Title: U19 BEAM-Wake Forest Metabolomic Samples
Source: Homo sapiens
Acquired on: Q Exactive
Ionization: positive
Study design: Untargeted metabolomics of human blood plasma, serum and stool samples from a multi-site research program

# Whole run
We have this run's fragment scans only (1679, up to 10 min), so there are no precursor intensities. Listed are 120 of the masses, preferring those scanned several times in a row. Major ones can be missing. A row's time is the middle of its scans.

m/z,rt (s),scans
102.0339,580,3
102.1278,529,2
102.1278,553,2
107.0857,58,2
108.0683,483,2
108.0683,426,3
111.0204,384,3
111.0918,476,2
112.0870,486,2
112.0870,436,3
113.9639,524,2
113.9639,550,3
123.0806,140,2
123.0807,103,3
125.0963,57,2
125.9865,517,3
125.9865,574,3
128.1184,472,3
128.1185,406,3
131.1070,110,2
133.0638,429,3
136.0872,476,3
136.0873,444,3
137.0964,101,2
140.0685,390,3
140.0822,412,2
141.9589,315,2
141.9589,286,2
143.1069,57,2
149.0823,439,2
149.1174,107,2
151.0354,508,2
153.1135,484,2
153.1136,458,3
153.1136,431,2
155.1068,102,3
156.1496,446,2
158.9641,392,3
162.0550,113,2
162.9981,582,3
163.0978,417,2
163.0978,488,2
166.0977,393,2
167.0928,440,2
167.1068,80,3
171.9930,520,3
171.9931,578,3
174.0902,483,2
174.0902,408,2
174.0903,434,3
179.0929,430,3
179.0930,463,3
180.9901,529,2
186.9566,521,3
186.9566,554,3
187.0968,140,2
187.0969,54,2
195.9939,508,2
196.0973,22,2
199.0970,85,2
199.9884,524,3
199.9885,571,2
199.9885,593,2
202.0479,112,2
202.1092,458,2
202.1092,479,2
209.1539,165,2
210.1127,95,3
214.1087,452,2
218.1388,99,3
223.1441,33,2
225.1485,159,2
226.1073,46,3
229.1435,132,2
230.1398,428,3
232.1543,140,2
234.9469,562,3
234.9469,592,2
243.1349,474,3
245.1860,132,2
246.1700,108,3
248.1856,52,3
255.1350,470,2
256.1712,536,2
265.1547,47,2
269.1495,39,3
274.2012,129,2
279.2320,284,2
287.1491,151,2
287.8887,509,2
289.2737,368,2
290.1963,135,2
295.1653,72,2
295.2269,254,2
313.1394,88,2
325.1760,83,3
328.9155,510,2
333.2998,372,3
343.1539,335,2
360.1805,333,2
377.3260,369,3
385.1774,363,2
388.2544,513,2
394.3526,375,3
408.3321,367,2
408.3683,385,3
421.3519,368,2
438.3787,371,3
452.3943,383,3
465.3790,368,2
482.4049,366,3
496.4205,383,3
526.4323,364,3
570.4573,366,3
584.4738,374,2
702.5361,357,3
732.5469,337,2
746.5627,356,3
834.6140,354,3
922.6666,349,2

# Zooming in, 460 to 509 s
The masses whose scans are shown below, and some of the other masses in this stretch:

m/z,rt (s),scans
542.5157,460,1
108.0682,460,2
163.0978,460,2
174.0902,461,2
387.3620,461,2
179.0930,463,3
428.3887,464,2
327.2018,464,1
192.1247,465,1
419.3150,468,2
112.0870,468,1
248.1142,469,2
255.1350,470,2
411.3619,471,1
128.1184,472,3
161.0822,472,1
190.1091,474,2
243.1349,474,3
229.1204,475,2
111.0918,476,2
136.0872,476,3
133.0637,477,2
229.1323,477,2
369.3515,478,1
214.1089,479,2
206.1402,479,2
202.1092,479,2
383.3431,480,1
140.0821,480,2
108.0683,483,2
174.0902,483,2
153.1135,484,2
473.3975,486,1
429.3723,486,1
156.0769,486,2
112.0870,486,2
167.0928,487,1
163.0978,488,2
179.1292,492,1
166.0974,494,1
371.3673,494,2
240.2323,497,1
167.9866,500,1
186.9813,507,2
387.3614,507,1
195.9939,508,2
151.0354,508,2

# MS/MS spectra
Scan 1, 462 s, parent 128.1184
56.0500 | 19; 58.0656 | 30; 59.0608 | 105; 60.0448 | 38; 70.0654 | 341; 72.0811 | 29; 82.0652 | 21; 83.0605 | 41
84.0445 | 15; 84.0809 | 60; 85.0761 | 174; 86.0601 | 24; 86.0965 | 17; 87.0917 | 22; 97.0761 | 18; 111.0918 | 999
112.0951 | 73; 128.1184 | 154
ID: Composition C6H14N3+; not identified further.
Candidates for C6H13N3 [M+H]+, with the chance of each: 2-(2-methyl-4,5-dihydroimidazol-1-yl)ethanamine, CC1=NCCN1CCN: 0.10 | not listed: 0.90
Peaks: 59.0608 C2H7N2+ loss of C4H7N | 70.0654 C4H8N+ loss of C2H6N2 | 83.0605 C4H7N2+ loss of C2H7N | 84.0809 C5H10N+ loss of CH4N2 | 85.0761 C4H9N2+ loss of C2H5N | 111.0918 C6H11N2+ loss of NH3 | 128.1184 C6H14N3+ precursor

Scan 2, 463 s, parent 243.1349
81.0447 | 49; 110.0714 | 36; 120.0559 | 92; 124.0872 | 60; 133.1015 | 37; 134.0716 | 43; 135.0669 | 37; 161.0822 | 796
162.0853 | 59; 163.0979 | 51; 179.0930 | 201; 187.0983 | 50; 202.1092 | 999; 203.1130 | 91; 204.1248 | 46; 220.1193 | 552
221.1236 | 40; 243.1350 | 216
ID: Composition C12H15N6+; not identified further. Another ion of the same compound would help confirm this.
Peaks: 81.0447 C4H5N2+ | 120.0559 C6H6N3+ | 124.0872 C6H10N3+ | 134.0716 C7H8N3+ | 161.0822 C8H9N4+ loss of C4H6N2 | 163.0979 C8H11N4+ loss of C4H4N2 | 187.0983 C10H11N4+ loss of C2H4N2 | 202.1092 C10H12N5+ loss of C2H3N | 204.1248 C10H14N5+ loss of C2HN | 243.1350 C12H15N6+ precursor

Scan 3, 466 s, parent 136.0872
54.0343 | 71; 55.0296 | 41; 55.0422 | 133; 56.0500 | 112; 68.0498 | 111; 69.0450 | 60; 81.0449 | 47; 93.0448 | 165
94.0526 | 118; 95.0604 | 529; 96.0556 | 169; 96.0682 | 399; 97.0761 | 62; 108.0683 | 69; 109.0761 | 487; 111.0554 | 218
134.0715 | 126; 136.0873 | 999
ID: Composition C7H10N3+; not identified further.
Peaks: 54.0343 C3H4N+ loss of C4H6N2 | 55.0296 C2H3N2+ loss of C5H7N | 56.0500 C3H6N+ loss of C4H4N2 | 68.0498 C4H6N+ loss of C3H4N2 | 69.0450 C3H5N2+ loss of C4H5N | 81.0449 C4H5N2+ loss of C3H5N | 93.0448 C5H5N2+ loss of C2H5N | 94.0526 C5H6N2+• | 95.0604 C5H7N2+ loss of C2H3N | 96.0556 C4H6N3+ loss of C3H4 | 97.0761 C5H9N2+ loss of C2HN | 108.0683 C6H8N2+• | 109.0761 C6H9N2+ loss of HCN | 136.0873 C7H10N3+ precursor

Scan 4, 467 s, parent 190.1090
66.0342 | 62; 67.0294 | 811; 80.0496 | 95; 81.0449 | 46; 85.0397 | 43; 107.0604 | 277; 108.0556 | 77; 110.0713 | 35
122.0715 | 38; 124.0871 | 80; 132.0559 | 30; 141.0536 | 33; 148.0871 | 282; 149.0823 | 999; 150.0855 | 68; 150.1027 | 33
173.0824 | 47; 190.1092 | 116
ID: Composition C9H12N5+; not identified further.
Peaks: 66.0342 C4H4N+ | 67.0294 C3H3N2+ | 80.0496 C5H6N+ | 81.0449 C4H5N2+ | 107.0604 C6H7N2+ loss of C3H5N3 | 108.0556 C5H6N3+ loss of C4H6N2 | 124.0871 C6H10N3+ loss of C3H2N2 | 148.0871 C8H10N3+ loss of CH2N2 | 149.0823 C7H9N4+ loss of C2H3N | 173.0824 C9H9N4+ loss of NH3 | 190.1092 C9H12N5+ precursor

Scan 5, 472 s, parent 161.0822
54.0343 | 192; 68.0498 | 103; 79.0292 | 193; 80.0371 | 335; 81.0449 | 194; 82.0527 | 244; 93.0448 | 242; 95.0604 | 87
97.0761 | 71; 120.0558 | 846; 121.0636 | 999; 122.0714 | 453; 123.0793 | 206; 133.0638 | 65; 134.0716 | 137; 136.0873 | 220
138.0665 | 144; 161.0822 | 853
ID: Composition C8H9N4+; not identified further.
Peaks: 54.0343 C3H4N+ | 68.0498 C4H6N+ loss of C4H3N3 | 79.0292 C4H3N2+ loss of C4H6N2 | 80.0371 C4H4N2+• | 81.0449 C4H5N2+ loss of C4H4N2 | 93.0448 C5H5N2+ loss of C3H4N2 | 95.0604 C5H7N2+ loss of C3H2N2 | 120.0558 C6H6N3+ loss of C2H3N | 121.0636 C6H7N3+• | 122.0714 C6H8N3+ loss of C2HN | 134.0716 C7H8N3+ loss of HCN | 161.0822 C8H9N4+ precursor

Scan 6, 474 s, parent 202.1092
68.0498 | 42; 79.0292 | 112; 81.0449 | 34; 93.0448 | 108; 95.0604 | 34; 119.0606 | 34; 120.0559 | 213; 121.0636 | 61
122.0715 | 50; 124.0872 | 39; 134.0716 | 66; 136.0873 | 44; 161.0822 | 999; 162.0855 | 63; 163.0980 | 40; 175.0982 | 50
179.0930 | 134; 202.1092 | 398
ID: Composition C10H12N5+; not identified further.
Peaks: 68.0498 C4H6N+ | 79.0292 C4H3N2+ | 93.0448 C5H5N2+ | 120.0559 C6H6N3+ loss of C4H6N2 | 122.0715 C6H8N3+ loss of C4H4N2 | 134.0716 C7H8N3+ loss of C3H4N2 | 136.0873 C7H10N3+ loss of C3H2N2 | 161.0822 C8H9N4+ loss of C2H3N | 163.0980 C8H11N4+ loss of C2HN | 175.0982 C9H11N4+ loss of HCN | 202.1092 C10H12N5+ precursor

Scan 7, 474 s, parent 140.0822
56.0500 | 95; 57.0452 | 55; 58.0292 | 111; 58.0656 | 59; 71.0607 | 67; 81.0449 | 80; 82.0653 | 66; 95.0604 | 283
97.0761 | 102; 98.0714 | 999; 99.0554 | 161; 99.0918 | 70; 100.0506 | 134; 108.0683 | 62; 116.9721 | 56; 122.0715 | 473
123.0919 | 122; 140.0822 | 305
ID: Composition C6H10N3O+; not identified further.
Peaks: 56.0500 C3H6N+ loss of C3H4N2O | 57.0452 C2H5N2+ loss of C4H5NO | 58.0292 C2H4NO+ loss of C4H6N2 | 58.0656 C3H8N+ loss of C3H2N2O | 71.0607 C3H7N2+ loss of C3H3NO | 81.0449 C4H5N2+ loss of C2H5NO | 82.0653 C5H8N+ loss of CH2N2O | 95.0604 C5H7N2+ loss of CH3NO | 97.0761 C5H9N2+ loss of HNCO | 98.0714 C4H8N3+ loss of C2H2O | 99.0554 C4H7N2O+ loss of C2H3N | 100.0506 C3H6N3O+ loss of C3H4 | 122.0715 C6H8N3+ loss of H2O | 140.0822 C6H10N3O+ precursor

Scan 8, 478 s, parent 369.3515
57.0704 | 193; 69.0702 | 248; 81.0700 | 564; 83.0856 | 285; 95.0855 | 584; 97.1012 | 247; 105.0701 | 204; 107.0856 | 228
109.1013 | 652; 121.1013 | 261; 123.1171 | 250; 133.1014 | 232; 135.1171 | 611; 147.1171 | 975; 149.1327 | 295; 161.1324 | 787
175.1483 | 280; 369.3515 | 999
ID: Composition C27H45+; not identified further. Likely class: Steroids and steroid derivatives.
Peaks: 57.0704 C4H9+ | 69.0702 C5H9+ | 81.0700 C6H9+ | 83.0856 C6H11+ | 95.0855 C7H11+ | 97.1012 C7H13+ | 105.0701 C8H9+ | 107.0856 C8H11+ | 109.1013 C8H13+ | 121.1013 C9H13+ | 123.1171 C9H15+ | 133.1014 C10H13+ | 135.1171 C10H15+ | 147.1171 C11H15+ | 149.1327 C11H17+ | 161.1324 C12H17+ | 175.1483 C13H19+ | 369.3515 C27H45+ precursor

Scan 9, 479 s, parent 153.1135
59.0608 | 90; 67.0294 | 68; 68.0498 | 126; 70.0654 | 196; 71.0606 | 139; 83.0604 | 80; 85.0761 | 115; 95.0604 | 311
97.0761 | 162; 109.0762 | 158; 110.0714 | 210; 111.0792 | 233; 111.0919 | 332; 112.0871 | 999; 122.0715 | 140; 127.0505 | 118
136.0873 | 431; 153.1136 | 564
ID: Composition C7H13N4+; not identified further.
Peaks: 59.0608 C2H7N2+ loss of C5H6N2 | 67.0294 C3H3N2+ loss of C4H10N2 | 68.0498 C4H6N+ loss of C3H7N3 | 70.0654 C4H8N+ loss of C3H5N3 | 71.0606 C3H7N2+ loss of C4H6N2 | 83.0604 C4H7N2+ loss of C3H6N2 | 85.0761 C4H9N2+ loss of C3H4N2 | 95.0604 C5H7N2+ loss of C2H6N2 | 97.0761 C5H9N2+ loss of C2H4N2 | 109.0762 C6H9N2+ loss of CH4N2 | 110.0714 C5H8N3+ loss of C2H5N | 111.0919 C6H11N2+ loss of CH2N2 | 112.0871 C5H10N3+ loss of C2H3N | 122.0715 C6H8N3+ loss of CH5N | 136.0873 C7H10N3+ loss of NH3 | 153.1136 C7H13N4+ precursor

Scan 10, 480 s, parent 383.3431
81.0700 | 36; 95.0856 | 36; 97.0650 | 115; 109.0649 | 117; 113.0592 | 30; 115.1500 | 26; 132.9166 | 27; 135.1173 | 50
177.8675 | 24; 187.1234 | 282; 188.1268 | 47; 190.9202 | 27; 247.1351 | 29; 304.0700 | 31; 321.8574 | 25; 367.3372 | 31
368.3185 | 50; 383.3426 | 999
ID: Composition C26H43N2+; not identified further. This scan alone may not settle the call.
Peaks: 81.0700 C6H9+ | 95.0856 C7H11+ | 135.1173 C10H15+ | 187.1234 C12H15N2+ | 368.3185 C25H40N2+• | 383.3426 C26H43N2+ precursor

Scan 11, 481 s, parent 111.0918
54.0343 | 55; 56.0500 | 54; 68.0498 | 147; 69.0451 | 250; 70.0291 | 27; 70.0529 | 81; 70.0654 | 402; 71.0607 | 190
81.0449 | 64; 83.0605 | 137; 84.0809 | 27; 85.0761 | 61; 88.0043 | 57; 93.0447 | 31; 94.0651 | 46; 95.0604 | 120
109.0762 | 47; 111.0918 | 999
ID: Composition C6H11N2+; not identified further.
Peaks: 54.0343 C3H4N+ loss of C3H7N | 56.0500 C3H6N+ loss of C3H5N | 68.0498 C4H6N+ loss of C2H5N | 69.0451 C3H5N2+ loss of C3H6 | 70.0654 C4H8N+ loss of C2H3N | 71.0607 C3H7N2+ loss of C3H4 | 81.0449 C4H5N2+ loss of C2H6 | 83.0605 C4H7N2+ loss of C2H4 | 84.0809 C5H10N+ loss of HCN | 85.0761 C4H9N2+ loss of C2H2 | 94.0651 C6H8N+ loss of NH3 | 95.0604 C5H7N2+ loss of CH4 | 111.0918 C6H11N2+ precursor

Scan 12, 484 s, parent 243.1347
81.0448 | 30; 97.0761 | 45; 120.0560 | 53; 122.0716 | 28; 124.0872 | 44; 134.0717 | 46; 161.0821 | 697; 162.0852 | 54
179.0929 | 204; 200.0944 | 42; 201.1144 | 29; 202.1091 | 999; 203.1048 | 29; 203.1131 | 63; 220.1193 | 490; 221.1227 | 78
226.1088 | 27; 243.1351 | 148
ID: Composition C12H15N6+; not identified further. Another ion of the same compound would help confirm this.
Peaks: 97.0761 C5H9N2+ | 120.0560 C6H6N3+ | 124.0872 C6H10N3+ | 134.0717 C7H8N3+ | 161.0821 C8H9N4+ loss of C4H6N2 | 202.1091 C10H12N5+ loss of C2H3N | 243.1351 C12H15N6+ precursor

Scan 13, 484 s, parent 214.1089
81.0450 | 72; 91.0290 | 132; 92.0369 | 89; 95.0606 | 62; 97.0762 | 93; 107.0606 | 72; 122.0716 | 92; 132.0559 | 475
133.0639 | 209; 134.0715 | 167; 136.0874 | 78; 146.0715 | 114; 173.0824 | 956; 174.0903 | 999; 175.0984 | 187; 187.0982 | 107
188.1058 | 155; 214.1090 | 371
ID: Composition C11H12N5+; not identified further.
Peaks: 81.0450 C4H5N2+ | 91.0290 C5H3N2+ | 95.0606 C5H7N2+ | 97.0762 C5H9N2+ | 107.0606 C6H7N2+ | 122.0716 C6H8N3+ loss of C5H4N2 | 132.0559 C7H6N3+ loss of C4H6N2 | 133.0639 C7H7N3+• | 134.0715 C7H8N3+ loss of C4H4N2 | 136.0874 C7H10N3+ loss of C4H2N2 | 146.0715 C8H8N3+ loss of C3H4N2 | 173.0824 C9H9N4+ loss of C2H3N | 174.0903 C9H10N4+• | 175.0984 C9H11N4+ loss of C2HN | 187.0982 C10H11N4+ loss of HCN | 188.1058 C10H12N4+• | 214.1090 C11H12N5+ precursor

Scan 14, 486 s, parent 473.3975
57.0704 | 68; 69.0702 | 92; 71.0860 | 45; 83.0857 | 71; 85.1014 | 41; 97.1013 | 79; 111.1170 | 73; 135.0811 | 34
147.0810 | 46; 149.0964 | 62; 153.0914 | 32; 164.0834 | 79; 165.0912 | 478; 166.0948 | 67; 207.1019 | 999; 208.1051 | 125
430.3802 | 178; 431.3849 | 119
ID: C31H52O3, seen as [M+H]+. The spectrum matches alpha-TOCHOPHERYL ACETATE, CC(=O)Oc1c(C)c(C)c2c(c1C)CCC(C)(CCCC(C)CCCC(C)CCCC(C)C)O2 (MSI level 2). Branching and double-bond position are not determined by this spectrum. Belongs to Lipids and lipid-like molecules / Prenol lipids.
Peaks: 57.0704 C4H9+ | 69.0702 C5H9+ | 71.0860 C5H11+ | 83.0857 C6H11+ | 85.1014 C6H13+ | 97.1013 C7H13+ | 111.1170 C8H15+ | 135.0811 C9H11O+ | 147.0810 C10H11O+ | 149.0964 C10H13O+ | 153.0914 C9H13O2+ | 165.0912 C10H13O2+ | 207.1019 C12H15O3+

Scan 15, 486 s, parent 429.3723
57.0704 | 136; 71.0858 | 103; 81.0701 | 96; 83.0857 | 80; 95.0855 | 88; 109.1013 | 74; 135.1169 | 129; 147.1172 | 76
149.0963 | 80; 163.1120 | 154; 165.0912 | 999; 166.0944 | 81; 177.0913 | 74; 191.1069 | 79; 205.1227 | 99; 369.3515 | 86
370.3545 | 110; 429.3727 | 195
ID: C29H49O2+; most likely C29H48O2 as [M+H]+. No structure assigned. Likely class: Prenol lipids.
Peaks: 57.0704 C4H9+ | 71.0858 C5H11+ | 81.0701 C6H9+ | 83.0857 C6H11+ | 95.0855 C7H11+ | 109.1013 C8H13+ | 135.1169 C10H15+ | 147.1172 C11H15+ | 149.0963 C10H13O+ | 163.1120 C11H15O+ | 165.0912 C10H13O2+ | 177.0913 C11H13O2+ | 191.1069 C12H15O2+ | 205.1227 C13H17O2+ | 369.3515 C27H45+ loss of C2H4O2 | 429.3727 C29H49O2+ precursor

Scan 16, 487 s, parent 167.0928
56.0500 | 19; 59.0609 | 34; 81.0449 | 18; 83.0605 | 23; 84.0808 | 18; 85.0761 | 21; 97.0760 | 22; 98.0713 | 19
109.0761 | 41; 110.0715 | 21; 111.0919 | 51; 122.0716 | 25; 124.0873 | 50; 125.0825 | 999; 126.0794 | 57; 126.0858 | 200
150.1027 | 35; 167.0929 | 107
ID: C7H11N4O+; most likely C7H10N4O as [M+H]+. No structure assigned. Likely class: Organonitrogen compounds.
Candidates for C7H10N4O [M+H]+, with the chance of each: CC(=O)Nc1nc(C)nc(C)n1 (in silico): 0.06 | CC(=O)Nc1nnc(C)c(C)n1 (in silico): 0.05 | N-[6-(methylamino)pyrimidin-4-yl]acetamide, CNc1cc(NC(C)=O)ncn1: 0.04 | not listed: 0.85
Peaks: 109.0761 C6H9N2+ loss of CH2N2O | 111.0919 C6H11N2+ loss of CN2O | 124.0873 C6H10N3+ loss of HNCO | 125.0825 C5H9N4+ loss of C2H2O | 167.0929 C7H11N4O+ precursor

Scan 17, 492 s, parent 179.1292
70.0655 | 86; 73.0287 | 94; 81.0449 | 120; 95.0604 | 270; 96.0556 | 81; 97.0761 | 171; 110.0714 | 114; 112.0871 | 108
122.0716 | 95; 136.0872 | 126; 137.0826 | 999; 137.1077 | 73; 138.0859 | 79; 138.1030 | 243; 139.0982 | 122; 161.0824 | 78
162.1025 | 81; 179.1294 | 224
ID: Composition C9H15N4+; not identified further.
Peaks: 70.0655 C4H8N+ | 81.0449 C4H5N2+ loss of C5H10N2 | 95.0604 C5H7N2+ loss of C4H8N2 | 96.0556 C4H6N3+ loss of C5H9N | 97.0761 C5H9N2+ loss of C4H6N2 | 110.0714 C5H8N3+ loss of C4H7N | 112.0871 C5H10N3+ loss of C4H5N | 122.0716 C6H8N3+ loss of C3H7N | 136.0872 C7H10N3+ loss of C2H5N | 137.0826 C6H9N4+ loss of C3H6 | 137.1077 C8H13N2+ loss of CH2N2 | 138.1030 C7H12N3+ loss of C2H3N | 139.0982 C6H11N4+ loss of C3H4 | 162.1025 C9H12N3+ loss of NH3 | 179.1294 C9H15N4+ precursor

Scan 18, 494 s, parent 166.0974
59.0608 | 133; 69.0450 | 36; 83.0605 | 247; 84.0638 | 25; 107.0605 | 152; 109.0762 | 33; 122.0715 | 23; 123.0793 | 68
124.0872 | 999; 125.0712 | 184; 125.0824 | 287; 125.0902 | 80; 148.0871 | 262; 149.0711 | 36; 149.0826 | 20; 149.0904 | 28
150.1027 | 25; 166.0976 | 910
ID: C8H12N3O+; most likely C8H11N3O as [M+H]+. No structure assigned.
Candidates for C8H11N3O [M+H]+, with the chance of each: N-(2,5-dimethylpyrimidin-4-yl)acetamide, CC(=O)Nc1nc(C)ncc1C (in silico): 0.09 | CC(=O)Nc1cnc(C)nc1C (in silico): 0.04 | CC(=O)Nc1nc(C)cnc1C (in silico): 0.04 | not listed: 0.83
Peaks: 59.0608 C2H7N2+ | 83.0605 C4H7N2+ loss of C4H5NO | 107.0605 C6H7N2+ loss of C2H5NO | 124.0872 C6H10N3+ loss of C2H2O | 125.0712 C6H9N2O+ loss of C2H3N | 148.0871 C8H10N3+ loss of H2O | 166.0976 C8H12N3O+ precursor

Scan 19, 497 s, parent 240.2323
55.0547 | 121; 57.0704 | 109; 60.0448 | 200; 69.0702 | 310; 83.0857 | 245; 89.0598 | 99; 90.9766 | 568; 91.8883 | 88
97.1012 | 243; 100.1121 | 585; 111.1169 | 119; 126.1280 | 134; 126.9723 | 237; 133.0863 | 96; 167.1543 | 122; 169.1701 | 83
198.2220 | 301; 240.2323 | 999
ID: Composition C15H30NO+; not identified further.
Peaks: 55.0547 C4H7+ | 57.0704 C4H9+ | 60.0448 C2H6NO+ | 69.0702 C5H9+ | 83.0857 C6H11+ | 97.1012 C7H13+ | 100.1121 C6H14N+ | 111.1169 C8H15+ | 126.1280 C8H16N+ | 198.2220 C13H28N+ loss of C2H2O | 240.2323 C15H30NO+ precursor

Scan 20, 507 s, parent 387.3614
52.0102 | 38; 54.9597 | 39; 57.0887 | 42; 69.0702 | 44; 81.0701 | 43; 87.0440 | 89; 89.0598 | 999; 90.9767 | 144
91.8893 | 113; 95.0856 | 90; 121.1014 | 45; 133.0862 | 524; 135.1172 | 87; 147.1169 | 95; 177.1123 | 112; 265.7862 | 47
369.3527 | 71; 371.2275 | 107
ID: Low-mass fragments fit 147.1169 C11H15+, 135.1172 C10H15+, 133.0862 C6H13O3+, 95.0856 C7H11+, 89.0598 C4H9O2+, 87.0440 C4H7O2+. No confident formula. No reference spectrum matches.

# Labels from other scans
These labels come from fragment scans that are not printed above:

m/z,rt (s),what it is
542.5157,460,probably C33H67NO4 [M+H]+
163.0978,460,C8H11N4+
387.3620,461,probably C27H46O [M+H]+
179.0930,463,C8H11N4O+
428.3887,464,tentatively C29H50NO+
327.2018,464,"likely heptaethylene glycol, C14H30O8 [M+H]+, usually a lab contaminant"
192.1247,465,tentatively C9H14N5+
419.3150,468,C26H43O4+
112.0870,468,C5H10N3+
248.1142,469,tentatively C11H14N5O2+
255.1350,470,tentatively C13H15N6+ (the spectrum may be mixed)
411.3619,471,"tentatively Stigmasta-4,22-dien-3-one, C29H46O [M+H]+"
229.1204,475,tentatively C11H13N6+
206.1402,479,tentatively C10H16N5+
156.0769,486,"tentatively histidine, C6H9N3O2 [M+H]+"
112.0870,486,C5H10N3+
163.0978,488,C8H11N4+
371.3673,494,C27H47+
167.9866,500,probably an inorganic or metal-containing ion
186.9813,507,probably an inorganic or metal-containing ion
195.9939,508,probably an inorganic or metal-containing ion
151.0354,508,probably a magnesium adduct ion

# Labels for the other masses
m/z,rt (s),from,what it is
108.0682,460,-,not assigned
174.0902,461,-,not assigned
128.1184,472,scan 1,C6H14N3+
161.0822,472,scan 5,C8H9N4+
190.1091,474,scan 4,C9H12N5+
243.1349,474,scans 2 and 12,probably C12H15N6+
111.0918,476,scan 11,C6H11N2+
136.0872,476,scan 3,C7H10N3+
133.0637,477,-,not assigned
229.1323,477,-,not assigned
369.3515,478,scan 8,C27H45+
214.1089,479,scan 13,C11H12N5+
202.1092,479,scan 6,C10H12N5+
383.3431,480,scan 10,probably C26H43N2+
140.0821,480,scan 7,C6H10N3O+
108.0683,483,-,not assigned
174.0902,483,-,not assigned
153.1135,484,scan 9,C7H13N4+
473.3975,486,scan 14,"putatively alpha-TOCHOPHERYL ACETATE or an isomer, C31H52O3 [M+H]+"
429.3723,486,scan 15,probably C29H48O2 [M+H]+
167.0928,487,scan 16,probably C7H10N4O [M+H]+
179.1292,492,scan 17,C9H15N4+
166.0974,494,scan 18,probably C8H11N3O [M+H]+
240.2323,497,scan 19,C15H30NO+
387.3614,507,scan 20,not assigned